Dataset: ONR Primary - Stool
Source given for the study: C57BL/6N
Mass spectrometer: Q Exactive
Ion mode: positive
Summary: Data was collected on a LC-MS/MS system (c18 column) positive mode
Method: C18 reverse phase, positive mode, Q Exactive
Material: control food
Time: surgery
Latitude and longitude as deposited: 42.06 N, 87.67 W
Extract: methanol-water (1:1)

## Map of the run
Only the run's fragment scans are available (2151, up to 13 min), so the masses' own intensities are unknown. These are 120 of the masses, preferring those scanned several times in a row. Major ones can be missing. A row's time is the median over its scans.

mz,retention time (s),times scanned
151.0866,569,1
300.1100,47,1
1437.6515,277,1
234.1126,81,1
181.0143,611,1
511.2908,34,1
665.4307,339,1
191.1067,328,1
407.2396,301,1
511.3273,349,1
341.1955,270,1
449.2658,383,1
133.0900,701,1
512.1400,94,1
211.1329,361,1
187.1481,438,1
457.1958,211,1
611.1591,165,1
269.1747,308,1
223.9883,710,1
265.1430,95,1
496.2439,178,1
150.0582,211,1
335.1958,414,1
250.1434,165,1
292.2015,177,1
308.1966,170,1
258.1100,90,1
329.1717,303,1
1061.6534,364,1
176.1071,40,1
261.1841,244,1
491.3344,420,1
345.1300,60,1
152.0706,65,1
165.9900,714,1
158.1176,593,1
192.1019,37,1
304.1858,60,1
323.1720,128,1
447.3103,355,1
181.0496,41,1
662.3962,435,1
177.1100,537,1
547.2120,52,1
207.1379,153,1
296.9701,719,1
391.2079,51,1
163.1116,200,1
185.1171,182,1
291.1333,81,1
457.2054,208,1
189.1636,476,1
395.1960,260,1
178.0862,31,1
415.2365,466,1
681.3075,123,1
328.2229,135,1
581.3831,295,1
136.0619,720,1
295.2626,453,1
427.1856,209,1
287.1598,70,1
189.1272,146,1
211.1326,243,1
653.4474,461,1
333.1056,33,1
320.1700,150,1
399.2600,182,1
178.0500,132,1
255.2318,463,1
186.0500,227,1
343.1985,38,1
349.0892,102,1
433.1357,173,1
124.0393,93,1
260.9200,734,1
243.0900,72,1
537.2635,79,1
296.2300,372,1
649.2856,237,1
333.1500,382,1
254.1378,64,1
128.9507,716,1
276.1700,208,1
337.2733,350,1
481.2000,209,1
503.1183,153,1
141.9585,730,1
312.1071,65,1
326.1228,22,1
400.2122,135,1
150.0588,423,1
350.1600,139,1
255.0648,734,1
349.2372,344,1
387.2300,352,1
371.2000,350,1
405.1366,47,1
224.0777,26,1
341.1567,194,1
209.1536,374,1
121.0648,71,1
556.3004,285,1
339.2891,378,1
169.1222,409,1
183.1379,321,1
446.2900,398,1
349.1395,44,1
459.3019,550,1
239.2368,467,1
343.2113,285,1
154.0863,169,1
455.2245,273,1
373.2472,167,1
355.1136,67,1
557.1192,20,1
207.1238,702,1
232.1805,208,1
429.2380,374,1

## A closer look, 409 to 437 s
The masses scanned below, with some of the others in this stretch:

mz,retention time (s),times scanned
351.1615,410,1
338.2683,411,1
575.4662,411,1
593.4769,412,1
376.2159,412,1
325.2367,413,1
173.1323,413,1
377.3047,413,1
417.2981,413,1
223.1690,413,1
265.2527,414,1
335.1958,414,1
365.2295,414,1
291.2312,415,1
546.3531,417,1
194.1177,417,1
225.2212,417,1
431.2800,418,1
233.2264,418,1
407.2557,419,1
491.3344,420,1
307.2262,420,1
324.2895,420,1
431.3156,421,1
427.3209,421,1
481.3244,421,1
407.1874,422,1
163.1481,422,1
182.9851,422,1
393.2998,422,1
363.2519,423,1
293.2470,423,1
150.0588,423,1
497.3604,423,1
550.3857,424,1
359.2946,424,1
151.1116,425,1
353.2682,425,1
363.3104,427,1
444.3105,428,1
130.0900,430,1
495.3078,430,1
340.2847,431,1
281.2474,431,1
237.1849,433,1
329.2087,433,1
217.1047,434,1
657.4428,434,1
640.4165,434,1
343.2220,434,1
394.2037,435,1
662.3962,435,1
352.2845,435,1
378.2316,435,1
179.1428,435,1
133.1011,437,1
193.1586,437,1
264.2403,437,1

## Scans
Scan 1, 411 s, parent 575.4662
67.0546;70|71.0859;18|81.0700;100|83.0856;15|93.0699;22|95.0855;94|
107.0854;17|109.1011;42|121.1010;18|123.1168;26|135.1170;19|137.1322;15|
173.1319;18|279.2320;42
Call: Best ion formula, uncertain: C36H63O5+. (p = 0.86).
Peak formulas, by exact mass:
279.2320 C18H31O2+
173.1319 C13H17+
137.1322 C10H17+
135.1170 C10H15+
123.1168 C9H15+
121.1010 C9H13+
109.1011 C8H13+
107.0854 C8H11+
95.0855 C7H11+
93.0699 C7H9+
83.0856 C6H11+
81.0700 C6H9+
71.0859 C5H11+
67.0546 C5H7+

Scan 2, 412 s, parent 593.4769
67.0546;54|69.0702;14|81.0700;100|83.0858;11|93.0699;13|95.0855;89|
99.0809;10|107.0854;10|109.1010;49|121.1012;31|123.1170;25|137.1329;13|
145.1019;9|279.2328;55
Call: Composition C36H65O6+; not identified further. (p = 0.99).
Peak formulas, by exact mass:
279.2328 C18H31O2+
145.1019 C11H13+
137.1329 C10H17+
123.1170 C9H15+
121.1012 C9H13+
109.1010 C8H13+
107.0854 C8H11+
99.0809 C6H11O+
95.0855 C7H11+
93.0699 C7H9+
83.0858 C6H11+
81.0700 C6H9+
69.0702 C5H9+
67.0546 C5H7+

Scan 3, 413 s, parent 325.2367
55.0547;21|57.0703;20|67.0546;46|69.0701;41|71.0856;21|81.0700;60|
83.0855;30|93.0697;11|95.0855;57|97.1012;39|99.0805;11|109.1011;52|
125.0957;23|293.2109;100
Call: A weak lead: FA 18:3;O2 methyl ester, C19H32O4, [M+H]+. (p = 0.63).
Peak formulas, by exact mass:
293.2109 C18H29O3+ loss of CH4O
125.0957 C8H13O+
109.1011 C8H13+
99.0805 C6H11O+
97.1012 C7H13+
95.0855 C7H11+
93.0697 C7H9+
83.0855 C6H11+
81.0700 C6H9+
71.0856 C5H11+
69.0701 C5H9+
67.0546 C5H7+
57.0703 C4H9+
55.0547 C4H7+

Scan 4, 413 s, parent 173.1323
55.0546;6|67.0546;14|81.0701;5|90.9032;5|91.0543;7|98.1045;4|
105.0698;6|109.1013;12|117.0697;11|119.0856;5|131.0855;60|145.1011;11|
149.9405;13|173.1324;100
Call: Composition C13H17+; not identified further. (p = 0.97).
Chance of each structure for C13H18O [M+H-H2O]+:
2,2,3,3-tetramethyl-1H-inden-1-ol, CC1(C)c2ccccc2C(O)C1(C)C 0.06
1,4,4-trimethyl-2,3-dihydronaphthalen-1-ol, CC1(C)CCC(C)(O)c2ccccc21 0.05
2-(5,6,7,8-tetrahydronaphthalen-2-yl)propan-2-ol, CC(C)(O)c1ccc2c(c1)CCCC2 0.04
other 0.85
Peak formulas, by exact mass:
173.1324 C13H17+ (precursor)
145.1011 C11H13+ loss of C2H4
131.0855 C10H11+ loss of C3H6
119.0856 C9H11+ loss of C4H6
117.0697 C9H9+ loss of C4H8
109.1013 C8H13+ loss of C5H4
105.0698 C8H9+ loss of C5H8
91.0543 C7H7+ loss of C6H10
81.0701 C6H9+ loss of C7H8
67.0546 C5H7+
55.0546 C4H7+

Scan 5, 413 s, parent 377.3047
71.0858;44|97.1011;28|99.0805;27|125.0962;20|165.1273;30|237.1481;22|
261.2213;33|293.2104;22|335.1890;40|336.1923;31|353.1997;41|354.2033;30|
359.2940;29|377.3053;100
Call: Composition C24H41O3+; not identified further. (p = 0.96).
Peak formulas, by exact mass:
377.3053 C24H41O3+ (precursor)
359.2940 C24H39O2+ loss of H2O
293.2104 C18H29O3+ loss of C6H12
261.2213 C18H29O+
237.1481 C14H21O3+
165.1273 C11H17O+
125.0962 C8H13O+
99.0805 C6H11O+
97.1011 C7H13+
71.0858 C5H11+

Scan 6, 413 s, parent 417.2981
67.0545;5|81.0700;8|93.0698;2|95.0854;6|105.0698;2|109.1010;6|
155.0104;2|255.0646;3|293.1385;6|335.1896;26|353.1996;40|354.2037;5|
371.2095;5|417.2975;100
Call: Best ion formula, uncertain: C26H41O4+. This scan alone may not settle the call.

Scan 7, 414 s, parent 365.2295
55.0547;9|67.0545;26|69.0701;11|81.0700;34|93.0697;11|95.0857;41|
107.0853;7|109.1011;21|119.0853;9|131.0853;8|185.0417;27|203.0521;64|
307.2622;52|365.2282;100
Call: Best ion formula, uncertain: C19H34NaO5+. This ion alone may not settle the call. (p = 0.75).
Peak formulas, by exact mass:
365.2282 C19H34NaO5+ (precursor)
185.0417 C6H10NaO5+
131.0853 C10H11+
119.0853 C9H11+
109.1011 C8H13+
107.0853 C8H11+
95.0857 C7H11+
93.0697 C7H9+
81.0700 C6H9+
69.0701 C5H9+
67.0545 C5H7+
55.0547 C4H7+

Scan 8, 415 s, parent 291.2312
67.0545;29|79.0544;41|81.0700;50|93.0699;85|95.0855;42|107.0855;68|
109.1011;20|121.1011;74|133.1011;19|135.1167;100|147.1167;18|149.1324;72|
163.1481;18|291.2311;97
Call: Composition C19H31O2+; not identified further. (p = 1.00).
Peak formulas, by exact mass:
291.2311 C19H31O2+ (precursor)
163.1481 C12H19+
149.1324 C11H17+
147.1167 C11H15+
135.1167 C10H15+
133.1011 C10H13+
121.1011 C9H13+
109.1011 C8H13+
107.0855 C8H11+
95.0855 C7H11+
93.0699 C7H9+
81.0700 C6H9+
79.0544 C6H7+
67.0545 C5H7+

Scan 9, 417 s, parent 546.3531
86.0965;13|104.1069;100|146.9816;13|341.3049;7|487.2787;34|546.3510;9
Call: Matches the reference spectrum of LPC 18:0: C26H54NO7P, ion [M+Na]+.
Peak formulas, by exact mass:
546.3510 C26H54NNaO7P+ (precursor)
487.2787 C23H45NaO7P+ loss of C3H9N
341.3049 C21H41O3+
146.9816 C2H5NaO4P+
104.1069 C5H14NO+
86.0965 C5H12N+

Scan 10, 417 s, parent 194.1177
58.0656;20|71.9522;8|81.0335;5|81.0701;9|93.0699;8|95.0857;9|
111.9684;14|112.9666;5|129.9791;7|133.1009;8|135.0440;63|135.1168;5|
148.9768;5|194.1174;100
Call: Composition C11H16NO2+; not identified further. (p = 1.00).
Peak formulas, by exact mass:
194.1174 C11H16NO2+ (precursor)
135.1168 C10H15+ loss of CHNO2
135.0440 C8H7O2+ loss of C3H9N
133.1009 C10H13+ loss of CH3NO2
95.0857 C7H11+ loss of C4H5NO2
93.0699 C7H9+
81.0701 C6H9+
81.0335 C5H5O+
58.0656 C3H8N+

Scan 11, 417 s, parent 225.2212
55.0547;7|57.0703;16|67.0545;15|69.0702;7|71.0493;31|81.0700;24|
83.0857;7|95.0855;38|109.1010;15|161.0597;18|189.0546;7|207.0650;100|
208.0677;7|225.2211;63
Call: Composition C15H29O+; not identified further. (p = 0.93).
Peak formulas, by exact mass:
225.2211 C15H29O+ (precursor)
109.1010 C8H13+
95.0855 C7H11+
83.0857 C6H11+
81.0700 C6H9+
71.0493 C4H7O+
69.0702 C5H9+
67.0545 C5H7+
57.0703 C4H9+
55.0547 C4H7+

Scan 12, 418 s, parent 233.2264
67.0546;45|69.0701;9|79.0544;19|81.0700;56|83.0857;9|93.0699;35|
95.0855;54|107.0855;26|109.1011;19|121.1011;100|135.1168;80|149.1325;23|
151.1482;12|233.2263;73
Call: Composition C17H29+; not identified further. (p = 1.00).
Peak formulas, by exact mass:
233.2263 C17H29+ (precursor)
151.1482 C11H19+ loss of C6H10
149.1325 C11H17+ loss of C6H12
135.1168 C10H15+ loss of C7H14
121.1011 C9H13+
109.1011 C8H13+
107.0855 C8H11+
95.0855 C7H11+
93.0699 C7H9+
83.0857 C6H11+
81.0700 C6H9+
79.0544 C6H7+
69.0701 C5H9+
67.0546 C5H7+

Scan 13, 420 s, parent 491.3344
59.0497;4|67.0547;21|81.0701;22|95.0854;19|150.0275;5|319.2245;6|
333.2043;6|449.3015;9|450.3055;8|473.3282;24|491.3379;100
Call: Fragments with one fitting formula: 95.0854 C7H11+, 81.0701 C6H9+, 67.0547 C5H7+, 59.0497 C3H7O+.

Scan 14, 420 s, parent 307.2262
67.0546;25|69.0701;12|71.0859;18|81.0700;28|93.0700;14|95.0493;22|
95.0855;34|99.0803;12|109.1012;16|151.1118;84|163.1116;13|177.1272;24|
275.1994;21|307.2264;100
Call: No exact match. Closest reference: FA 18:3;O ([M+H]+ 295.2268), shifted by +12.0000 (+C). Formula C19H30O3, [M+H]+. Treat the relationship as a lead only.
Peak formulas, by exact mass:
307.2264 C19H31O3+ (precursor)
177.1272 C12H17O+
163.1116 C11H15O+
151.1118 C10H15O+
109.1012 C8H13+
99.0803 C6H11O+
95.0855 C7H11+
95.0493 C6H7O+
93.0700 C7H9+
81.0700 C6H9+
71.0859 C5H11+
69.0701 C5H9+
67.0546 C5H7+

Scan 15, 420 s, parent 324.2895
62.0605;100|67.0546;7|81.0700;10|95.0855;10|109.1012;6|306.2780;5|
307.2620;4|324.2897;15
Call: Lipid NAE 18:2 (C20H37NO2, [M+H]+); chains and positions are not fixed. (p = 0.99).
Peak formulas, by exact mass:
324.2897 C20H38NO2+ (precursor)
307.2620 C20H35O2+ loss of NH3
306.2780 C20H36NO+ loss of H2O
109.1012 C8H13+
95.0855 C7H11+
81.0700 C6H9+
67.0546 C5H7+
62.0605 C2H8NO+

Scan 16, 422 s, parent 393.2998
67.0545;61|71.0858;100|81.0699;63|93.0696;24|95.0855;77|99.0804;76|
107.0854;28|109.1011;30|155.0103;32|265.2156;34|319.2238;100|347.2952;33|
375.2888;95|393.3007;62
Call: Composition C24H41O4+; not identified further. (p = 0.99).
Peak formulas, by exact mass:
393.3007 C24H41O4+ (precursor)
375.2888 C24H39O3+ loss of H2O
347.2952 C23H39O2+ loss of CH2O2
265.2156 C17H29O2+
109.1011 C8H13+
107.0854 C8H11+
99.0804 C6H11O+
95.0855 C7H11+
93.0696 C7H9+
81.0699 C6H9+
71.0858 C5H11+
67.0545 C5H7+

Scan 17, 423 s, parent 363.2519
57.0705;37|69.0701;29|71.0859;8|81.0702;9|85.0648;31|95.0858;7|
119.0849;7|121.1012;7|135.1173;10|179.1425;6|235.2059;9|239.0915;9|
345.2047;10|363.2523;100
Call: Ranked ion formulas (unconfirmed): C22H35O4+, score 0.61. Under C22H35O4+: peaks explained: 235.2059 C16H27O+, 179.1425 C12H19O+, 135.1173 C10H15+, 121.1012 C9H13+, 119.0849 C9H11+, 95.0858 C7H11+, 85.0648 C5H9O+, 81.0702 C6H9+, 71.0859 C5H11+, 69.0701 C5H9+, 57.0705 C4H9+.

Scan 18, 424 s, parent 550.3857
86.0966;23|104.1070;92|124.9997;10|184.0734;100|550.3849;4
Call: Level 3: LPC 20:1 | C28H56NO7P | [M+H]+.
Peak formulas, by exact mass:
550.3849 C28H57NO7P+ (precursor)
184.0734 C5H15NO4P+
124.9997 C2H6O4P+
104.1070 C5H14NO+
86.0966 C5H12N+

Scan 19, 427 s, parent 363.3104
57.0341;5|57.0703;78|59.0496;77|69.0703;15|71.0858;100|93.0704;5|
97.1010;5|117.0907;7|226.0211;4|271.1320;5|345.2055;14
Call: Likely formula C20H42O5 ([M+H]+, ion C20H43O5+). (p = 0.93).
Chance of each structure for C20H42O5 [M+H]+:
CCCCC(CC)COCC(C)OCC(C)OCC(C)OCC(C)O 0.16
CCCCCCCCOCC(C)OCC(C)OCC(C)OCC(C)O 0.14
3,6,9,12-Tetraoxatetracosan-1-ol, CCCCCCCCCCCCOCCOCCOCCOCCO 0.07
2-[2-[2-(2-octoxypropoxy)propoxy]propoxy]propan-1-ol, CCCCCCCCOC(C)COC(C)COC(C)COC(C)CO 0.04
CCCCC(CC)COC(C)COC(C)COC(C)COC(C)CO 0.03
other 0.56
Peak formulas, by exact mass:
117.0907 C6H13O2+
97.1010 C7H13+
93.0704 C7H9+
71.0858 C5H11+
69.0703 C5H9+
59.0496 C3H7O+
57.0703 C4H9+
57.0341 C3H5O+

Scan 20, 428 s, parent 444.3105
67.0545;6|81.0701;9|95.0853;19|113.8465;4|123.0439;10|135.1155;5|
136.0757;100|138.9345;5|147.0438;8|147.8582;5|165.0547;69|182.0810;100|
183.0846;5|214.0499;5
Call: FA 18:2 amide of tyrosine, C27H41NO4, [M+H]+ (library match).
Peak formulas, by exact mass:
182.0810 C9H12NO3+
165.0547 C9H9O3+
147.0438 C9H7O2+
136.0757 C8H10NO+
123.0439 C7H7O2+
95.0853 C7H11+
81.0701 C6H9+

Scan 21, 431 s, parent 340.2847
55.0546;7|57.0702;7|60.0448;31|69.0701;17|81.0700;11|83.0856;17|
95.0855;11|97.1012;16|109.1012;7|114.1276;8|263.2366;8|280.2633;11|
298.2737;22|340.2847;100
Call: Composition C20H38NO3+; not identified further. (p = 1.00).
Peak formulas, by exact mass:
340.2847 C20H38NO3+ (precursor)
298.2737 C18H36NO2+ loss of C2H2O
280.2633 C18H34NO+ loss of C2H4O2
263.2366 C18H31O+ loss of C2H7NO2
114.1276 C7H16N+
109.1012 C8H13+
97.1012 C7H13+
95.0855 C7H11+
83.0856 C6H11+
81.0700 C6H9+
69.0701 C5H9+
60.0448 C2H6NO+
57.0702 C4H9+
55.0546 C4H7+

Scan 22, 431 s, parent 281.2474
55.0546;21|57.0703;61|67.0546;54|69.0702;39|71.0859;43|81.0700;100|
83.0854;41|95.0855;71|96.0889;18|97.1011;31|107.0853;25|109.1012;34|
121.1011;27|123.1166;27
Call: Composition C18H33O2+; not identified further. (p = 1.00).
Peak formulas, by exact mass:
123.1166 C9H15+
121.1011 C9H13+
109.1012 C8H13+
107.0853 C8H11+
97.1011 C7H13+
95.0855 C7H11+
83.0854 C6H11+
81.0700 C6H9+
71.0859 C5H11+
69.0702 C5H9+
67.0546 C5H7+
57.0703 C4H9+
55.0546 C4H7+

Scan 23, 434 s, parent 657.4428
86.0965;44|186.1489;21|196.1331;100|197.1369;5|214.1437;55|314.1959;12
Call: Putatively Enniatin B (C33H57N3O9, [M+NH4]+): CC(C)C1OC(=O)C(C(C)C)N(C)C(=O)C(C(C)C)OC(=O)C(C(C)C)N(C)C(=O)C(C(C)C)OC(=O)C(C(C)C)N(C)C1=O.
Peak formulas, by exact mass:
314.1959 C16H28NO5+
214.1437 C11H20NO3+
196.1331 C11H18NO2+
186.1489 C10H20NO2+
86.0965 C5H12N+

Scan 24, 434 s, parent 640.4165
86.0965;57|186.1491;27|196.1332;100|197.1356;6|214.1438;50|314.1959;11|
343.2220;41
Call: Appears at about the same time as scan 23, and the two masses fit one molecule, C33H57N3O9, as [M+NH4]+ there and [M+H]+ here. C33H57N3O9, seen as [M+H]+. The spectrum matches Enniatin B, CC(C)C1OC(=O)C(C(C)C)N(C)C(=O)C(C(C)C)OC(=O)C(C(C)C)N(C)C(=O)C(C(C)C)OC(=O)C(C(C)C)N(C)C1=O (MSI level 2).
Peak formulas, by exact mass:
314.1959 C16H28NO5+
214.1438 C11H20NO3+
196.1332 C11H18NO2+
186.1491 C10H20NO2+
86.0965 C5H12N+

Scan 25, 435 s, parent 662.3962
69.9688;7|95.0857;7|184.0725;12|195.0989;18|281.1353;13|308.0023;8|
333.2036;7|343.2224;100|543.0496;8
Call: Comes out with scan 23, and together they fit one molecule, C33H57N3O9, as [M+NH4]+ there and [M+Na]+ here. [M+Na]+ of C33H57N3O9, probably Enniatin B, CC(C)C1OC(=O)C(C(C)C)N(C)C(=O)C(C(C)C)OC(=O)C(C(C)C)N(C)C(=O)C(C(C)C)OC(=O)C(C(C)C)N(C)C1=O. This ion alone may not settle the call. (p = 0.76).
Peak formulas, by exact mass:
343.2224 C17H31N2O5+
333.2036 C18H30NaO4+
308.0023 C10H7NNaO9+
195.0989 C9H16NaO3+
95.0857 C7H11+

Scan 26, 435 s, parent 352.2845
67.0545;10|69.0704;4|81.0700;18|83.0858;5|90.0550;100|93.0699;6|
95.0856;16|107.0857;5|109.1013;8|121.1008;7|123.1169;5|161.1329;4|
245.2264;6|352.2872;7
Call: C21H37NO3, seen as [M+H]+: FA 18:2 amide of alanine.
Peak formulas, by exact mass:
352.2872 C21H38NO3+ (precursor)
245.2264 C18H29+
161.1329 C12H17+
123.1169 C9H15+
121.1008 C9H13+
109.1013 C8H13+
107.0857 C8H11+
95.0856 C7H11+
93.0699 C7H9+
90.0550 C3H8NO2+
83.0858 C6H11+
81.0700 C6H9+
69.0704 C5H9+
67.0545 C5H7+

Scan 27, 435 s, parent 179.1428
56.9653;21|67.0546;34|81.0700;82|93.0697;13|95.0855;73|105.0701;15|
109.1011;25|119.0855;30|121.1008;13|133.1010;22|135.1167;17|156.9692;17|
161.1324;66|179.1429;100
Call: Composition C12H19O+; not identified further. (p = 1.00).
Peak formulas, by exact mass:
179.1429 C12H19O+ (precursor)
161.1324 C12H17+ loss of H2O
135.1167 C10H15+ loss of C2H4O
133.1010 C10H13+ loss of C2H6O
121.1008 C9H13+ loss of C3H6O
119.0855 C9H11+ loss of C3H8O
109.1011 C8H13+ loss of C4H6O
105.0701 C8H9+ loss of C4H10O
95.0855 C7H11+ loss of C5H8O
93.0697 C7H9+ loss of C5H10O
81.0700 C6H9+ loss of C6H10O
67.0546 C5H7+

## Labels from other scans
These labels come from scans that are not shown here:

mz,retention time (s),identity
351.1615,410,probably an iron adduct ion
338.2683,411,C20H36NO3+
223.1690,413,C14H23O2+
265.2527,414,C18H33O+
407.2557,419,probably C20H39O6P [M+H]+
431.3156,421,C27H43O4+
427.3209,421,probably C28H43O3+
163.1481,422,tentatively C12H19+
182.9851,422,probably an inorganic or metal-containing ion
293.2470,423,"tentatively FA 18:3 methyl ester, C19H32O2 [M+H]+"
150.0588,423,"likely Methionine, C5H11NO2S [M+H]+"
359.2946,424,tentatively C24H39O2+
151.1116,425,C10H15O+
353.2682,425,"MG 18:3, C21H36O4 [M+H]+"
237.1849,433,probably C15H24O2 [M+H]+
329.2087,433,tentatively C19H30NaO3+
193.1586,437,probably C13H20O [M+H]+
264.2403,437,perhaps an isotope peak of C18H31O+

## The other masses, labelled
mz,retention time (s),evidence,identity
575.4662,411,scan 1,tentatively C36H63O5+
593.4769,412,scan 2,C36H65O6+
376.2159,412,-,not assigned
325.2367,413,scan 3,"tentatively FA 18:3;O2 methyl ester, C19H32O4 [M+H]+"
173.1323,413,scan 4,C13H17+
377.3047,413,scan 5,C24H41O3+
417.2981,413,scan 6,tentatively C26H41O4+
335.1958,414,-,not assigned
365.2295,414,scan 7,tentatively C19H34NaO5+
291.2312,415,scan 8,C19H31O2+
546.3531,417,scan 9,"putatively LPC 18:0, C26H54NO7P [M+Na]+"
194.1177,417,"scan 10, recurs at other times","C11H16NO2+ (perhaps background, or a peak's tail)"
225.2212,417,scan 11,C15H29O+
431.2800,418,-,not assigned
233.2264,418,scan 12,C17H29+
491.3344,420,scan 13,not assigned
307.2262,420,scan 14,probably C19H30O3 [M+H]+
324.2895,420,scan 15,"NAE 18:2, C20H37NO2 [M+H]+"
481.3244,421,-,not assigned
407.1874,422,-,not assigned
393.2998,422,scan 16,C24H41O4+
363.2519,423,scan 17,not assigned
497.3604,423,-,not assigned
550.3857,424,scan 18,"LPC 20:1, C28H56NO7P [M+H]+"
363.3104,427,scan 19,probably C20H42O5 [M+H]+
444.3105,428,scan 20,"putatively FA 18:2 amide of tyrosine, C27H41NO4 [M+H]+"
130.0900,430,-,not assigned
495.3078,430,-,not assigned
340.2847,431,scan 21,C20H38NO3+
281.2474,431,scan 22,C18H33O2+
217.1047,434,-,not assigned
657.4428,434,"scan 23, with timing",probably [M+NH4]+ of the molecule that gives 640.4165 (putatively Enniatin B)
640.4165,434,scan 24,"putatively Enniatin B, C33H57N3O9 [M+H]+"
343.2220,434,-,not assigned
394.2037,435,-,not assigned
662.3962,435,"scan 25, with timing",probably [M+Na]+ of the molecule that gives 640.4165 (putatively Enniatin B)
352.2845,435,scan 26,"putatively FA 18:2 amide of alanine, C21H37NO3 [M+H]+"
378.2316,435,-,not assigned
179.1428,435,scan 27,C12H19O+
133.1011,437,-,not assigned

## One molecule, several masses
- At 434 s, 3 masses probably come from one molecule, putatively Enniatin B (C33H57N3O9): 640.4165 [M+H]+, 662.3962 [M+Na]+ and 657.4428 [M+NH4]+.